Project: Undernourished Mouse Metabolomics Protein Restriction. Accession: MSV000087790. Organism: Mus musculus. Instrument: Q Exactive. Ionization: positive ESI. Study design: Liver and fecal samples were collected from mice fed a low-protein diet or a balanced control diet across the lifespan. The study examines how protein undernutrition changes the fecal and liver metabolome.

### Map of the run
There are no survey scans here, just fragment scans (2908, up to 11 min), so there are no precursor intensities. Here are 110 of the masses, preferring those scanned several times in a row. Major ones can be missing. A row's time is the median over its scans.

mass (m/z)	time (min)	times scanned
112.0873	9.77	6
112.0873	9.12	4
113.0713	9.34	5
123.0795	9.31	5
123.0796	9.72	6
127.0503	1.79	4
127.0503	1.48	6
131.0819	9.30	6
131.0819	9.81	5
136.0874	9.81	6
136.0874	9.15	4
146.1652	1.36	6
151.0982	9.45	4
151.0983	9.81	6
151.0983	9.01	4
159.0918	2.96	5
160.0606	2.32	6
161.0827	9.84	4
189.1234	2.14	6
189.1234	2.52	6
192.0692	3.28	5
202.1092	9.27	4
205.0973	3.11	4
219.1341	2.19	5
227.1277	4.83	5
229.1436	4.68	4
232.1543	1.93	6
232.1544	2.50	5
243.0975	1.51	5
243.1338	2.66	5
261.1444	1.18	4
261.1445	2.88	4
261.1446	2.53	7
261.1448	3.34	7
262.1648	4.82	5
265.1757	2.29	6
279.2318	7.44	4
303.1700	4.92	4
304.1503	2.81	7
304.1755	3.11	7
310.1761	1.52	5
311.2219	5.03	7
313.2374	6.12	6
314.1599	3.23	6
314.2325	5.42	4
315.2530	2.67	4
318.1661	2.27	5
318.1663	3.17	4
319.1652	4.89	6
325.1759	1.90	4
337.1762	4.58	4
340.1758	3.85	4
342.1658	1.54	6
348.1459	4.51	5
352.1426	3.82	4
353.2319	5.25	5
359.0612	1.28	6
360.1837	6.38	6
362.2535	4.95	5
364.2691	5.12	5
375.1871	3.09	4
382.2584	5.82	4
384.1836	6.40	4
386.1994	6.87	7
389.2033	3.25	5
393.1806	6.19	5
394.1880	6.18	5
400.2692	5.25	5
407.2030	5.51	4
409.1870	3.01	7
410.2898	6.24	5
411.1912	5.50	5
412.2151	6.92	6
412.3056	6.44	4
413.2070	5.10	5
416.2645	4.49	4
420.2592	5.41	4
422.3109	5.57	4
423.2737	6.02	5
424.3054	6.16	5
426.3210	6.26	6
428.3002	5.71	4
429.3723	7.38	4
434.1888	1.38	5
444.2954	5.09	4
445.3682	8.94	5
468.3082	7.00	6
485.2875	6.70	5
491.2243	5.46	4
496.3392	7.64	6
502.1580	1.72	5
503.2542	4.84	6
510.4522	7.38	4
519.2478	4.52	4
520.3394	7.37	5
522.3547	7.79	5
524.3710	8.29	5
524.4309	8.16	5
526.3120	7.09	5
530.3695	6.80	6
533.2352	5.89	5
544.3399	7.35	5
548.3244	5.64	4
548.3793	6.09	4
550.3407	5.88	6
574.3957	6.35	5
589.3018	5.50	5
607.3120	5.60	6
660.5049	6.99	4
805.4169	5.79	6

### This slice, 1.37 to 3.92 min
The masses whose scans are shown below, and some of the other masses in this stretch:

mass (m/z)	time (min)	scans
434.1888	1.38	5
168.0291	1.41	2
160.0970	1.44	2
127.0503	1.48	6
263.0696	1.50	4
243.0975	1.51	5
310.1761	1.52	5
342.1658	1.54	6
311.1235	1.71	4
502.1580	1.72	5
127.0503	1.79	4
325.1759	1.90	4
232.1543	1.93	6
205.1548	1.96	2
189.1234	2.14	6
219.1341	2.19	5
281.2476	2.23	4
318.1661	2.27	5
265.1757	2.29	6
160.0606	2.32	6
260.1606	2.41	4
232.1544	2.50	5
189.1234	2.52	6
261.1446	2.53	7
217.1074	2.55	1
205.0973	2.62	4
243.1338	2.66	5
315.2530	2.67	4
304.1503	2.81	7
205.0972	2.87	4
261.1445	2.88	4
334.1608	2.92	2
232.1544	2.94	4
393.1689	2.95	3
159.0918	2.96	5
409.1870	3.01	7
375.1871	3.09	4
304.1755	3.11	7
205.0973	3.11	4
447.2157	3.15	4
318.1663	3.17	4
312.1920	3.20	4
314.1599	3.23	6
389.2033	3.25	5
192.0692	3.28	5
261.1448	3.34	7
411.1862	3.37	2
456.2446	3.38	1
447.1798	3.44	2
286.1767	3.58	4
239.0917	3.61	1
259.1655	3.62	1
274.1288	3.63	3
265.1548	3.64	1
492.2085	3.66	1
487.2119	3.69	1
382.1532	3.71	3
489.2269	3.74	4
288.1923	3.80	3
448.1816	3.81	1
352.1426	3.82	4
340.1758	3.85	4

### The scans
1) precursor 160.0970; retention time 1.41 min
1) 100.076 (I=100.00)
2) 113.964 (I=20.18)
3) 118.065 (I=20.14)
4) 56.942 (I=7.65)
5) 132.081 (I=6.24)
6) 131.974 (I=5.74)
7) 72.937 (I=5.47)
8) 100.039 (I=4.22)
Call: Ion C7H14NO3+, likely [M+H]+ of C7H13NO3; structure open. (p = 0.82).
Peak formulas, by exact mass:
  100.039 C4H6NO2+ loss of C3H8O
  100.076 C5H10NO+ loss of C2H4O2

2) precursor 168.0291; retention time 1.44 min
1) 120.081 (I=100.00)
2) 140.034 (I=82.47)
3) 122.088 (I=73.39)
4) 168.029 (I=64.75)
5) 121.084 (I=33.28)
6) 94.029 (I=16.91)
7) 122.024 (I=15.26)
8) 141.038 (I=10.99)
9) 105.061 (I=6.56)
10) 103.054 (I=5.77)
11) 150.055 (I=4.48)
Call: Ion C7H6NO4+, likely [M+H]+ of C7H5NO4; structure open. Some main peaks are unassigned, so the spectrum may be mixed.

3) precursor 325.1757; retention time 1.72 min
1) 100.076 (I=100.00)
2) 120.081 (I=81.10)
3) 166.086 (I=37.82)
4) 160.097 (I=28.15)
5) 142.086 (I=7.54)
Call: Formula candidates: C16H25N2O5+ 0.83. Top candidate: [M+H]+ of C16H24N2O5. Assuming C16H25N2O5+: assigned product ions: 166.086 C9H12NO2+, 160.097 C7H14NO3+, 142.086 C7H12NO2+, 120.081 C8H10N+, 100.076 C5H10NO+.

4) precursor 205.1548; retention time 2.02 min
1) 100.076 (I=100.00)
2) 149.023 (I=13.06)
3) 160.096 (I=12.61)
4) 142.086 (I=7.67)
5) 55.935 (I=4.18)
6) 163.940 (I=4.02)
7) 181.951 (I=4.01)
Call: Best ion formula, uncertain: C9H21N2O3+. (p = 0.76).
Peak formulas, by exact mass:
  100.076 C5H10NO+
  142.086 C7H12NO2+
  160.096 C7H14NO3+ loss of C2H7N

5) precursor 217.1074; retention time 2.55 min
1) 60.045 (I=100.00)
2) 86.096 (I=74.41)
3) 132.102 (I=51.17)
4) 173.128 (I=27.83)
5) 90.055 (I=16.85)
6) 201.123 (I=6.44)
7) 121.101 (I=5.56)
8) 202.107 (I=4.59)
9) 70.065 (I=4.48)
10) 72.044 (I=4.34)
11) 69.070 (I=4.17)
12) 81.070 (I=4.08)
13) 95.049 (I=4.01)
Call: Small ions: 86.096 C5H12N+, 60.045 C2H6NO+. Possible markers: 86.096 (leucine or isoleucine immonium).

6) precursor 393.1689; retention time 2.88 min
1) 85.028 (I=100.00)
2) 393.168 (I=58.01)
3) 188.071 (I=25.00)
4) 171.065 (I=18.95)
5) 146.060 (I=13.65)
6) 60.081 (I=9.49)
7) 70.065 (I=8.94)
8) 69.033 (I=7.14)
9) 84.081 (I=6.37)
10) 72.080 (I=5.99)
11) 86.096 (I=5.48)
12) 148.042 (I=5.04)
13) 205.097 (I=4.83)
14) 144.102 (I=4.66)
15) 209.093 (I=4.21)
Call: Ion C16H29N2O7S+, likely [M+H]+ of C16H28N2O7S; structure open. A better scan would help confirm this. (p = 0.75).
Chance of each structure for C16H28N2O7S [M+H]+:
  CC(=O)NC(CSC(C)CC(=O)OC(CC(=O)[O-])C[N+](C)(C)C)C(=O)O (in silico) 0.11
  CC(=O)NC(CSCC(C)C(=O)OC(CC(=O)[O-])C[N+](C)(C)C)C(=O)O (in silico) 0.03
  not listed 0.86
Peak formulas, by exact mass:
  60.081 C3H10N+
  69.033 C4H5O+
  70.065 C4H8N+
  72.080 C4H10N+
  84.081 C5H10N+
  85.028 C4H5O2+
  86.096 C5H12N+
  144.102 C7H14NO2+
  146.060 C9H8NO+
  148.042 C5H10NO2S+
  171.065 C8H11O4+
  188.071 C11H10NO2+
  205.097 C11H13N2O2+
  393.168 C16H29N2O7S+ precursor

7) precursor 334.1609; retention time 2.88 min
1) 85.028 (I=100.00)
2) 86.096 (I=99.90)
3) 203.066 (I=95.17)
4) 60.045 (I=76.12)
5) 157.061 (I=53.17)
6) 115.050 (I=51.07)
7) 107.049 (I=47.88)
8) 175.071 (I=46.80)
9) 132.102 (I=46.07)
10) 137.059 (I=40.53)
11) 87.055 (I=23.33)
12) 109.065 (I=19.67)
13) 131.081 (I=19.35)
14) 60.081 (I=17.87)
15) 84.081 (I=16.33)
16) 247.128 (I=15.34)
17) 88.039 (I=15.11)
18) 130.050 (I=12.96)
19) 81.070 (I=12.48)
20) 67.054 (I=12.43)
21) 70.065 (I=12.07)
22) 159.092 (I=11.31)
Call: Ion C13H24N3O7+, likely [M+H]+ of C13H23N3O7; structure open. (p = 0.94).
Chance of each structure for C13H23N3O7 [M+H]+:
  Ser-Asp-Ile, CCC(C)C(NC(=O)C(CC(=O)O)NC(=O)C(N)CO)C(=O)O 0.28
  Ser-Asp-Leu, CC(C)CC(NC(=O)C(CC(=O)O)NC(=O)C(N)CO)C(=O)O 0.04
  not listed 0.68
Peak formulas, by exact mass:
  60.045 C2H6NO+
  60.081 C3H10N+
  67.054 C5H7+
  70.065 C4H8N+
  81.070 C6H9+
  84.081 C5H10N+
  85.028 C4H5O2+
  86.096 C5H12N+
  87.055 C3H7N2O+
  88.039 C3H6NO2+
  107.049 C7H7O+
  109.065 C7H9O+
  115.050 C4H7N2O2+
  130.050 C5H8NO3+
  131.081 C5H11N2O2+
  132.102 C6H14NO2+
  137.059 C8H9O2+
  157.061 C6H9N2O3+
  159.092 C10H11N2+
  175.071 C6H11N2O4+
  203.066 C7H11N2O5+
  247.128 C10H19N2O5+ loss of C3H5NO2

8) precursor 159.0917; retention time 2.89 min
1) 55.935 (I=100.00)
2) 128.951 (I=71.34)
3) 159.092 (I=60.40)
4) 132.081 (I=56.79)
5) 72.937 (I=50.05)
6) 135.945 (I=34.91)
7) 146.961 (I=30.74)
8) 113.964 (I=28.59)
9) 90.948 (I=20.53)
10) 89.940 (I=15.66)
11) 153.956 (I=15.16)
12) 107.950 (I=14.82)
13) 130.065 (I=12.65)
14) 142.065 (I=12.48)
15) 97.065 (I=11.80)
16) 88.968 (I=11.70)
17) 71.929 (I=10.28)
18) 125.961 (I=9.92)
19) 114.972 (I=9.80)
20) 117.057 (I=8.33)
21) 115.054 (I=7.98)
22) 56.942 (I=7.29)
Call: Likely inorganic or metal-containing ion. (p = 0.80)

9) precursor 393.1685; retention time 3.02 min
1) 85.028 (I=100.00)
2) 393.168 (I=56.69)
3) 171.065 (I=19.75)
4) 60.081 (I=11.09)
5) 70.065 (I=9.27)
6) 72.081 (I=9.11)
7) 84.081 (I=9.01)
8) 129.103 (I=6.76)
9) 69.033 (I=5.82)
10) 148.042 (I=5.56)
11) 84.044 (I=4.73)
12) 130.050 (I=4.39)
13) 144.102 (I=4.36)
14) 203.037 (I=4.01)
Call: Ion C16H29N2O7S+, likely [M+H]+ of C16H28N2O7S; structure open. (p = 0.78). Class: Carboxylic acids and derivatives.
Chance of each structure for C16H28N2O7S [M+H]+:
  CC(=O)NC(CSC(C)CC(=O)OC(CC(=O)[O-])C[N+](C)(C)C)C(=O)O (in silico) 0.15
  CC(=O)NC(CSCC(C)C(=O)OC(CC(=O)[O-])C[N+](C)(C)C)C(=O)O (in silico) 0.04
  not listed 0.81
Peak formulas, by exact mass:
  60.081 C3H10N+
  69.033 C4H5O+
  70.065 C4H8N+
  72.081 C4H10N+
  84.044 C4H6NO+
  84.081 C5H10N+
  85.028 C4H5O2+
  129.103 C6H13N2O+
  130.050 C5H8NO3+
  144.102 C7H14NO2+
  148.042 C5H10NO2S+
  171.065 C8H11O4+
  203.037 C8H11O4S+
  393.168 C16H29N2O7S+ precursor

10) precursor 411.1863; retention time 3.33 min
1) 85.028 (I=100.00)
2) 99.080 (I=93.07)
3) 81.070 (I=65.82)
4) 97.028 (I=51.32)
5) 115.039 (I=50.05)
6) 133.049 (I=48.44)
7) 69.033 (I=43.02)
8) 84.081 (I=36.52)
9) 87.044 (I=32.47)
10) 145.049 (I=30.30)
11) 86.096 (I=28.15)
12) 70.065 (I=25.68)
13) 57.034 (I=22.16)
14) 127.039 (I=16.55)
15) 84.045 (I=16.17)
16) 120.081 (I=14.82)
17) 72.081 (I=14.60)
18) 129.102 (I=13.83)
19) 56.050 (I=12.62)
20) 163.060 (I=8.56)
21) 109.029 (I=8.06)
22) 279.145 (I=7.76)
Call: Small ions: 129.102 C6H13N2O+, 127.039 C6H7O3+, 120.081 C8H10N+, 115.039 C5H7O3+, 109.029 C6H5O2+, 99.080 C6H11O+, 97.028 C5H5O2+, 87.044 C4H7O2+, 86.096 C5H12N+, 85.028 C4H5O2+, 84.081 C5H10N+, 84.045 C4H6NO+, 81.070 C6H9+, 72.081 C4H10N+, 70.065 C4H8N+, 69.033 C4H5O+, 57.034 C3H5O+, 56.050 C3H6N+. Possible markers: 86.096 (leucine or isoleucine immonium), 84.081 (lysine or pipecolate immonium), 84.045 (glutamate or glutamine fragment).

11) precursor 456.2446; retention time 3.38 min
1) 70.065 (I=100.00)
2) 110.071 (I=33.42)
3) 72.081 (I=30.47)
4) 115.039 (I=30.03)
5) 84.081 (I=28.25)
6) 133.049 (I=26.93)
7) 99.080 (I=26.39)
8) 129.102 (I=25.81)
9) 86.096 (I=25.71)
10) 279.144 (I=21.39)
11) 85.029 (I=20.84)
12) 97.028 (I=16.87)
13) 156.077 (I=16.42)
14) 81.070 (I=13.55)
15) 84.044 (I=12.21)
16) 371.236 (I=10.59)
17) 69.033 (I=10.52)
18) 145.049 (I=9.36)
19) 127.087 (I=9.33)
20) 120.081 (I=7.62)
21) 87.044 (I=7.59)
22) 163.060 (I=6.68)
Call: Formula candidates: C20H34N5O7+ 0.11. Small ions: 129.102 C6H13N2O+, 127.087 C6H11N2O+, 120.081 C8H10N+, 115.039 C5H7O3+, 99.080 C6H11O+, 97.028 C5H5O2+, 87.044 C4H7O2+, 86.096 C5H12N+, 85.029 C4H5O2+, 84.081 C5H10N+, 84.044 C4H6NO+, 81.070 C6H9+, 72.081 C4H10N+, 70.065 C4H8N+, 69.033 C4H5O+. Possible markers: 86.096 (leucine or isoleucine immonium), 84.081 (lysine or pipecolate immonium), 70.065 (proline immonium).

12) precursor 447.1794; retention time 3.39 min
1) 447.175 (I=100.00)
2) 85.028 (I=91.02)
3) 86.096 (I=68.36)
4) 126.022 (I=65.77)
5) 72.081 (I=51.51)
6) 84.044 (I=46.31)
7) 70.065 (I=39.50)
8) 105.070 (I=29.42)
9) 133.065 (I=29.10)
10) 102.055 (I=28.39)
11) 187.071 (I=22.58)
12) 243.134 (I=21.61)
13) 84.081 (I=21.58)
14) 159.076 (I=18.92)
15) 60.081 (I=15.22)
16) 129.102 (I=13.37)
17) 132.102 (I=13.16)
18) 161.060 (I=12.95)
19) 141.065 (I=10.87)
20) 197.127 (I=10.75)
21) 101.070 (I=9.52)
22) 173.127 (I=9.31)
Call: Formula candidates: C19H31N2O8S+ 0.20. Small ions: 159.076 C6H11N2O3+, 141.065 C6H9N2O2+, 132.102 C6H14NO2+, 105.070 C8H9+, 102.055 C4H8NO2+, 101.070 C4H9N2O+, 86.096 C5H12N+, 85.028 C4H5O2+, 84.081 C5H10N+, 84.044 C4H6NO+, 72.081 C4H10N+, 70.065 C4H8N+, 60.081 C3H10N+. Possible markers: 86.096 (leucine or isoleucine immonium), 85.028 (the acylcarnitine marker), 84.081 (lysine or pipecolate immonium).

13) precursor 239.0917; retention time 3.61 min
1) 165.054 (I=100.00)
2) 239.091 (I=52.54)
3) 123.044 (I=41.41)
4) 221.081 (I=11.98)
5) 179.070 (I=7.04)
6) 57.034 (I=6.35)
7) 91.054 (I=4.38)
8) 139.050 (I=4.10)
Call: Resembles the [M+H]+ spectrum of 1-[3-hydroxy-2-(2-hydroxypropan-2-yl)-2,3-dihydro-1-benzofuran-5-yl]ethanone (CC(=O)c1ccc2c(c1)C(O)C(C(C)(C)O)O2, m/z 237.1121); the precursor differs by +O -CH2. Likely C12H14O5, observed as [M+H]+. Treat the relationship as a lead only.
Peak formulas, by exact mass:
  91.054 C7H7+
  123.044 C7H7O2+
  165.054 C9H9O3+ loss of C3H6O2
  179.070 C10H11O3+ loss of C2H4O2
  221.081 C12H13O4+ loss of H2O
  239.091 C12H15O5+ precursor

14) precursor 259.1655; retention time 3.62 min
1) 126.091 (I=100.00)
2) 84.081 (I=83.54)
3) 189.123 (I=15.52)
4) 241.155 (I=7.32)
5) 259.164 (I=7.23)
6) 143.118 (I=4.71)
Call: Ion C12H23N2O4+, likely [M+H]+ of C12H22N2O4; structure open. (p = 0.98). Class: Carboxylic acids and derivatives.
Chance of each structure for C12H22N2O4 [M+H]+:
  CCCC(=O)NC(CCCCNC(C)=O)C(=O)O (in silico) 0.20
  CCCC(=O)NCCCCC(NC(C)=O)C(=O)O (in silico) 0.04
  not listed 0.76
Peak formulas, by exact mass:
  84.081 C5H10N+
  126.091 C7H12NO+
  143.118 C7H15N2O+
  189.123 C8H17N2O3+ loss of C4H6O
  241.155 C12H21N2O3+ loss of H2O
  259.164 C12H23N2O4+ precursor

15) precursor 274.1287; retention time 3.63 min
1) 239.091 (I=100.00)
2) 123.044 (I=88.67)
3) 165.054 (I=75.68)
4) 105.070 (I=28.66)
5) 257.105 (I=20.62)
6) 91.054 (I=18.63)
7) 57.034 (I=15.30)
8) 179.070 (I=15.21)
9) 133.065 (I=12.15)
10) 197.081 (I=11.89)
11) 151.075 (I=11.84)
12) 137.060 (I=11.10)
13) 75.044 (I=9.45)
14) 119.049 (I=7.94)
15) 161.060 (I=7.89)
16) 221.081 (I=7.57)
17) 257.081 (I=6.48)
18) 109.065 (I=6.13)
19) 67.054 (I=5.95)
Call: Ion formula C12H20NO6+; adduct and structure open. (p = 1.00).
Peak formulas, by exact mass:
  57.034 C3H5O+
  67.054 C5H7+
  75.044 C3H7O2+
  91.054 C7H7+
  105.070 C8H9+
  109.065 C7H9O+
  119.049 C8H7O+
  123.044 C7H7O2+
  133.065 C9H9O+
  137.060 C8H9O2+
  151.075 C9H11O2+
  161.060 C10H9O2+
  165.054 C9H9O3+
  179.070 C10H11O3+
  197.081 C10H13O4+ loss of C2H7NO2
  221.081 C12H13O4+ loss of 2 H2O + NH3
  239.091 C12H15O5+ loss of H2O + NH3

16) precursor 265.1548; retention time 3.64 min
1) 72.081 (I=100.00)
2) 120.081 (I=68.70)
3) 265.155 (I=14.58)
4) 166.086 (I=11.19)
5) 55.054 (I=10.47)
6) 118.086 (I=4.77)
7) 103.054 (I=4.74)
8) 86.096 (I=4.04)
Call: C14H20N2O3, seen as [M+H]+. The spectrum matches Valylphenylalanine, c1ccc(CC(N=C(O)C(N)C(C)C)C(=O)O)cc1 (MSI level 2). Isomers are not excluded.
Peak formulas, by exact mass:
  72.081 C4H10N+ (*C(N)C(C)C)
  103.054 C8H7+
  120.081 C8H10N+ phenylalanine immonium
  166.086 C9H12NO2+ loss of C5H9NO
  265.155 C14H21N2O3+ precursor

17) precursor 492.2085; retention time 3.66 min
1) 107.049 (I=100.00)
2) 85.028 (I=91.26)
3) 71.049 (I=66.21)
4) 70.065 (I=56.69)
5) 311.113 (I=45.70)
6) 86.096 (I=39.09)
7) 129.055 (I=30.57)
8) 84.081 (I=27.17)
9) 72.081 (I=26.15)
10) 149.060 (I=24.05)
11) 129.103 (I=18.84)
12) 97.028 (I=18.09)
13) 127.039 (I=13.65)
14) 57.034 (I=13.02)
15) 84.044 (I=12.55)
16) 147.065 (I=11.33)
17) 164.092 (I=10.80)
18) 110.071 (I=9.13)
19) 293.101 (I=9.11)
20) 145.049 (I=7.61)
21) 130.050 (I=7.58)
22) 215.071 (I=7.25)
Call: Ion formula C21H34NO12+; adduct and structure open. (p = 0.98).
Peak formulas, by exact mass:
  57.034 C3H5O+
  71.049 C4H7O+
  85.028 C4H5O2+
  97.028 C5H5O2+
  107.049 C7H7O+
  127.039 C6H7O3+
  129.055 C6H9O3+
  145.049 C6H9O4+
  147.065 C6H11O4+
  149.060 C9H9O2+
  164.092 C6H14NO4+
  215.071 C13H11O3+
  311.113 C15H19O7+

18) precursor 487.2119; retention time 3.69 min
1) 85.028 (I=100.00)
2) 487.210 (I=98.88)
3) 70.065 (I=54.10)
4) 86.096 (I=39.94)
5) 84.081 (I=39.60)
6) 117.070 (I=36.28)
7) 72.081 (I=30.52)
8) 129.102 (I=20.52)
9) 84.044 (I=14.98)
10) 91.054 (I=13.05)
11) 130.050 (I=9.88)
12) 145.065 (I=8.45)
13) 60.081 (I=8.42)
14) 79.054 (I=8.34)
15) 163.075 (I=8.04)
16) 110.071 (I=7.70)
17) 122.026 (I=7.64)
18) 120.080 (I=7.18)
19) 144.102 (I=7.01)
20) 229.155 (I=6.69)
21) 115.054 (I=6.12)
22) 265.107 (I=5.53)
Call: Small ions: 144.102 C7H14NO2+, 130.050 C5H8NO3+, 129.102 C6H13N2O+, 120.080 C8H10N+, 117.070 C9H9+, 115.054 C9H7+, 110.071 C5H8N3+, 91.054 C7H7+, 86.096 C5H12N+, 85.028 C4H5O2+, 84.081 C5H10N+, 84.044 C4H6NO+, 79.054 C6H7+, 72.081 C4H10N+, 70.065 C4H8N+, 60.081 C3H10N+. Possible markers: 86.096 (leucine or isoleucine immonium), 85.028 (the acylcarnitine marker), 84.081 (lysine or pipecolate immonium).

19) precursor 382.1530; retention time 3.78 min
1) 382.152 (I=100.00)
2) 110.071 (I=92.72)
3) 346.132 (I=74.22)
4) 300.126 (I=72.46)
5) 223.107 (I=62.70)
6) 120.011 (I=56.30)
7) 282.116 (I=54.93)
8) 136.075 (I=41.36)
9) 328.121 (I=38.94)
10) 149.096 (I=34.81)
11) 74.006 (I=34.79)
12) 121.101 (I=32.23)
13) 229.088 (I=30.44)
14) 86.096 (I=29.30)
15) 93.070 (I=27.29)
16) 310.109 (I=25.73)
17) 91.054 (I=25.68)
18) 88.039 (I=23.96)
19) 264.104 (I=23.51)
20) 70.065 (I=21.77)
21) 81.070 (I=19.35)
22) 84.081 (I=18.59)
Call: Precursor loses 2 H2O to 346.132, 3 H2O to 328.121. Small ions: 149.096 C10H13O+, 136.075 C8H10NO+, 121.101 C9H13+, 110.071 C5H8N3+, 93.070 C7H9+, 91.054 C7H7+, 88.039 C3H6NO2+, 86.096 C5H12N+, 84.081 C5H10N+, 81.070 C6H9+, 70.065 C4H8N+. Possible markers: 136.075 (tyrosine immonium), 110.071 (histidine immonium), 91.054 (benzyl or tropylium).

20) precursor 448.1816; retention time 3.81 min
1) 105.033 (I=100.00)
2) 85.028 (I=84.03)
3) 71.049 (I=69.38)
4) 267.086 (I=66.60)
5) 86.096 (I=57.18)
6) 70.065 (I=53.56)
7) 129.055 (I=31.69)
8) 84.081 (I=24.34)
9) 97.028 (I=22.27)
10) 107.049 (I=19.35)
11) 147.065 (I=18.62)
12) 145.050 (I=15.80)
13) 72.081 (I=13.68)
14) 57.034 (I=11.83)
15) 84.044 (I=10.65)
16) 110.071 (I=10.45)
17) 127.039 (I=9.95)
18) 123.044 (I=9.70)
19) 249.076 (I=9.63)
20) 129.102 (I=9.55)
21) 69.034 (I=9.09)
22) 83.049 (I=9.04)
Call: Ion formula C19H30NO11+; adduct and structure open. (p = 0.99).
Peak formulas, by exact mass:
  57.034 C3H5O+
  69.034 C4H5O+
  71.049 C4H7O+
  83.049 C5H7O+
  85.028 C4H5O2+
  97.028 C5H5O2+
  105.033 C7H5O+
  107.049 C7H7O+
  123.044 C7H7O2+
  127.039 C6H7O3+
  129.055 C6H9O3+
  145.050 C6H9O4+
  147.065 C6H11O4+
  267.086 C13H15O6+

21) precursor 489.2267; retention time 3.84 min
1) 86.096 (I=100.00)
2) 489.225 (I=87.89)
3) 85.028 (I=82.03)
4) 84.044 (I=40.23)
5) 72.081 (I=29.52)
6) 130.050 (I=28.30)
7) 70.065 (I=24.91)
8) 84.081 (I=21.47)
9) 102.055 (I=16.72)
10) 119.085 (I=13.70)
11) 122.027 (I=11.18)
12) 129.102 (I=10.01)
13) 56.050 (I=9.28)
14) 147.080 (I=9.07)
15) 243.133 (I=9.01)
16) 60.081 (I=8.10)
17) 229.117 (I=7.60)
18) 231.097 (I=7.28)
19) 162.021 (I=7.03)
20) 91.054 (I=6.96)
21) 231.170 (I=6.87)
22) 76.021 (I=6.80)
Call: Formula candidates: C22H37N2O8S+ 0.14. Small ions: 130.050 C5H8NO3+, 129.102 C6H13N2O+, 119.085 C9H11+, 102.055 C4H8NO2+, 91.054 C7H7+, 86.096 C5H12N+, 85.028 C4H5O2+, 84.081 C5H10N+, 84.044 C4H6NO+, 72.081 C4H10N+, 70.065 C4H8N+, 60.081 C3H10N+, 56.050 C3H6N+. Possible markers: 86.096 (leucine or isoleucine immonium), 85.028 (the acylcarnitine marker), 84.081 (lysine or pipecolate immonium).

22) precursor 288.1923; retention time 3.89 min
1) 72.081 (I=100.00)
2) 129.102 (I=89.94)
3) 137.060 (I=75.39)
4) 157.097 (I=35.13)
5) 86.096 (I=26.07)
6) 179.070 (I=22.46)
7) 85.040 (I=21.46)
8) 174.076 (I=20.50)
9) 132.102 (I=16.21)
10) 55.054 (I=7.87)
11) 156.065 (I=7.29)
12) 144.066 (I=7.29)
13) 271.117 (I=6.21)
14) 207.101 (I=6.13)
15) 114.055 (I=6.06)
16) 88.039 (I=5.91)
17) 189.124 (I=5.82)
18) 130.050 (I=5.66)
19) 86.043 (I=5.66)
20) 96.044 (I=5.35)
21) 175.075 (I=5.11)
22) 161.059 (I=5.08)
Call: Best ion formula, uncertain: C13H26N3O4+. A better scan would help confirm this. (p = 0.62).
Chance of each structure for C13H25N3O4 [M+H]+:
  Val-Gly-Ile, CCC(C)C(NC(=O)CNC(=O)C(N)C(C)C)C(=O)O 0.19
  Val-Gly-Leu, CC(C)CC(NC(=O)CNC(=O)C(N)C(C)C)C(=O)O 0.05
  not listed 0.76
Peak formulas, by exact mass:
  55.054 C4H7+
  72.081 C4H10N+
  85.040 C3H5N2O+
  86.096 C5H12N+
  88.039 C3H6NO2+
  96.044 C5H6NO+
  114.055 C5H8NO2+
  129.102 C6H13N2O+
  130.050 C5H8NO3+
  132.102 C6H14NO2+
  137.060 C8H9O2+
  144.066 C6H10NO3+
  156.065 C7H10NO3+
  157.097 C7H13N2O2+
  174.076 C7H12NO4+
  189.124 C8H17N2O3+ loss of C5H9NO

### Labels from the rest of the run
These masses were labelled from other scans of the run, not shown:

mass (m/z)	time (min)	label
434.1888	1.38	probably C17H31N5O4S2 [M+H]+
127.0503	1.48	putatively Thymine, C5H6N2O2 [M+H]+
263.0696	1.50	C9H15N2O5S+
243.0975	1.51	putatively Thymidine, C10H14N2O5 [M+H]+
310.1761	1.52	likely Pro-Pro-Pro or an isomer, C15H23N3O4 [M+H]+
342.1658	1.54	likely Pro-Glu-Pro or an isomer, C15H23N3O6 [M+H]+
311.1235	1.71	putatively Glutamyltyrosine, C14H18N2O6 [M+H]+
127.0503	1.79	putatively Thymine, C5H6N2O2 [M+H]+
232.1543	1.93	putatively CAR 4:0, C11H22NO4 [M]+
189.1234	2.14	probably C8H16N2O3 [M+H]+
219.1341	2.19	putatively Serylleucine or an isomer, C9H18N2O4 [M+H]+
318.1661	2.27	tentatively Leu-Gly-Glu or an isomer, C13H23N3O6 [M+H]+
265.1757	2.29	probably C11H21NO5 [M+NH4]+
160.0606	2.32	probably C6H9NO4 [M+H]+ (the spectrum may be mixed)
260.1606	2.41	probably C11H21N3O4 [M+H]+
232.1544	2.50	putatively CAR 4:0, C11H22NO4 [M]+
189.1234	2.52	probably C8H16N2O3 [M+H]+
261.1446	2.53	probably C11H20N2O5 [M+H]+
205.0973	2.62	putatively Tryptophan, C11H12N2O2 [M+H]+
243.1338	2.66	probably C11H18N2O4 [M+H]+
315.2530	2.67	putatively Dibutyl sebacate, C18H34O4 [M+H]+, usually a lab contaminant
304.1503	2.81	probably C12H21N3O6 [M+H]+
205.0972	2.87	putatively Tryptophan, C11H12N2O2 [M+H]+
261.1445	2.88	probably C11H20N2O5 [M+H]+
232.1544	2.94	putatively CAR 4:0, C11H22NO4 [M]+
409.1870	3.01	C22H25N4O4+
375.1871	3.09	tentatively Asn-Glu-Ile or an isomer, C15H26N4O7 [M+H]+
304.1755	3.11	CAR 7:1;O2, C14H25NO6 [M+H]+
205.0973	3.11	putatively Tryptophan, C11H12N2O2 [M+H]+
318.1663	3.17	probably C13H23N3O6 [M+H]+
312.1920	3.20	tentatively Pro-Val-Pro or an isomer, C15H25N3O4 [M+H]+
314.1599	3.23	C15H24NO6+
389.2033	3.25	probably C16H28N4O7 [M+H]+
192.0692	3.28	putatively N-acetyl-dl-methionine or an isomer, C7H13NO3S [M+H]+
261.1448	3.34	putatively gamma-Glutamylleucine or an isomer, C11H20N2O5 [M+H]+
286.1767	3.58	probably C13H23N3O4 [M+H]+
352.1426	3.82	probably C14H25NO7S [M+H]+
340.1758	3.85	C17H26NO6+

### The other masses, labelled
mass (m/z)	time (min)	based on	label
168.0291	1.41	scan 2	probably C7H5NO4 [M+H]+ (the spectrum may be mixed)
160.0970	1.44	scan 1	probably C7H13NO3 [M+H]+
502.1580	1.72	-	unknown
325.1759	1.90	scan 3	unknown
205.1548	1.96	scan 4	tentatively C9H21N2O3+
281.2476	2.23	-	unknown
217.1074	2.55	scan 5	unknown
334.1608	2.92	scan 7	probably C13H23N3O7 [M+H]+
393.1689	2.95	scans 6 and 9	probably C16H28N2O7S [M+H]+
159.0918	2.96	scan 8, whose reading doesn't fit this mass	unknown
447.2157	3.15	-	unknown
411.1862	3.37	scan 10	unknown
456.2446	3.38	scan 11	unknown
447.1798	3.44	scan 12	unknown
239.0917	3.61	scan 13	probably C12H14O5 [M+H]+
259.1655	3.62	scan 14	probably C12H22N2O4 [M+H]+
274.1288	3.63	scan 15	C12H20NO6+
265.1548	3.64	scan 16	putatively Valylphenylalanine, C14H20N2O3 [M+H]+
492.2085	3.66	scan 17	C21H34NO12+
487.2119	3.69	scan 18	unknown
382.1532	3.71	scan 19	unknown
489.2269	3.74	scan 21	unknown
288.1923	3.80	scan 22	tentatively C13H26N3O4+
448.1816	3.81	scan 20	C19H30NO11+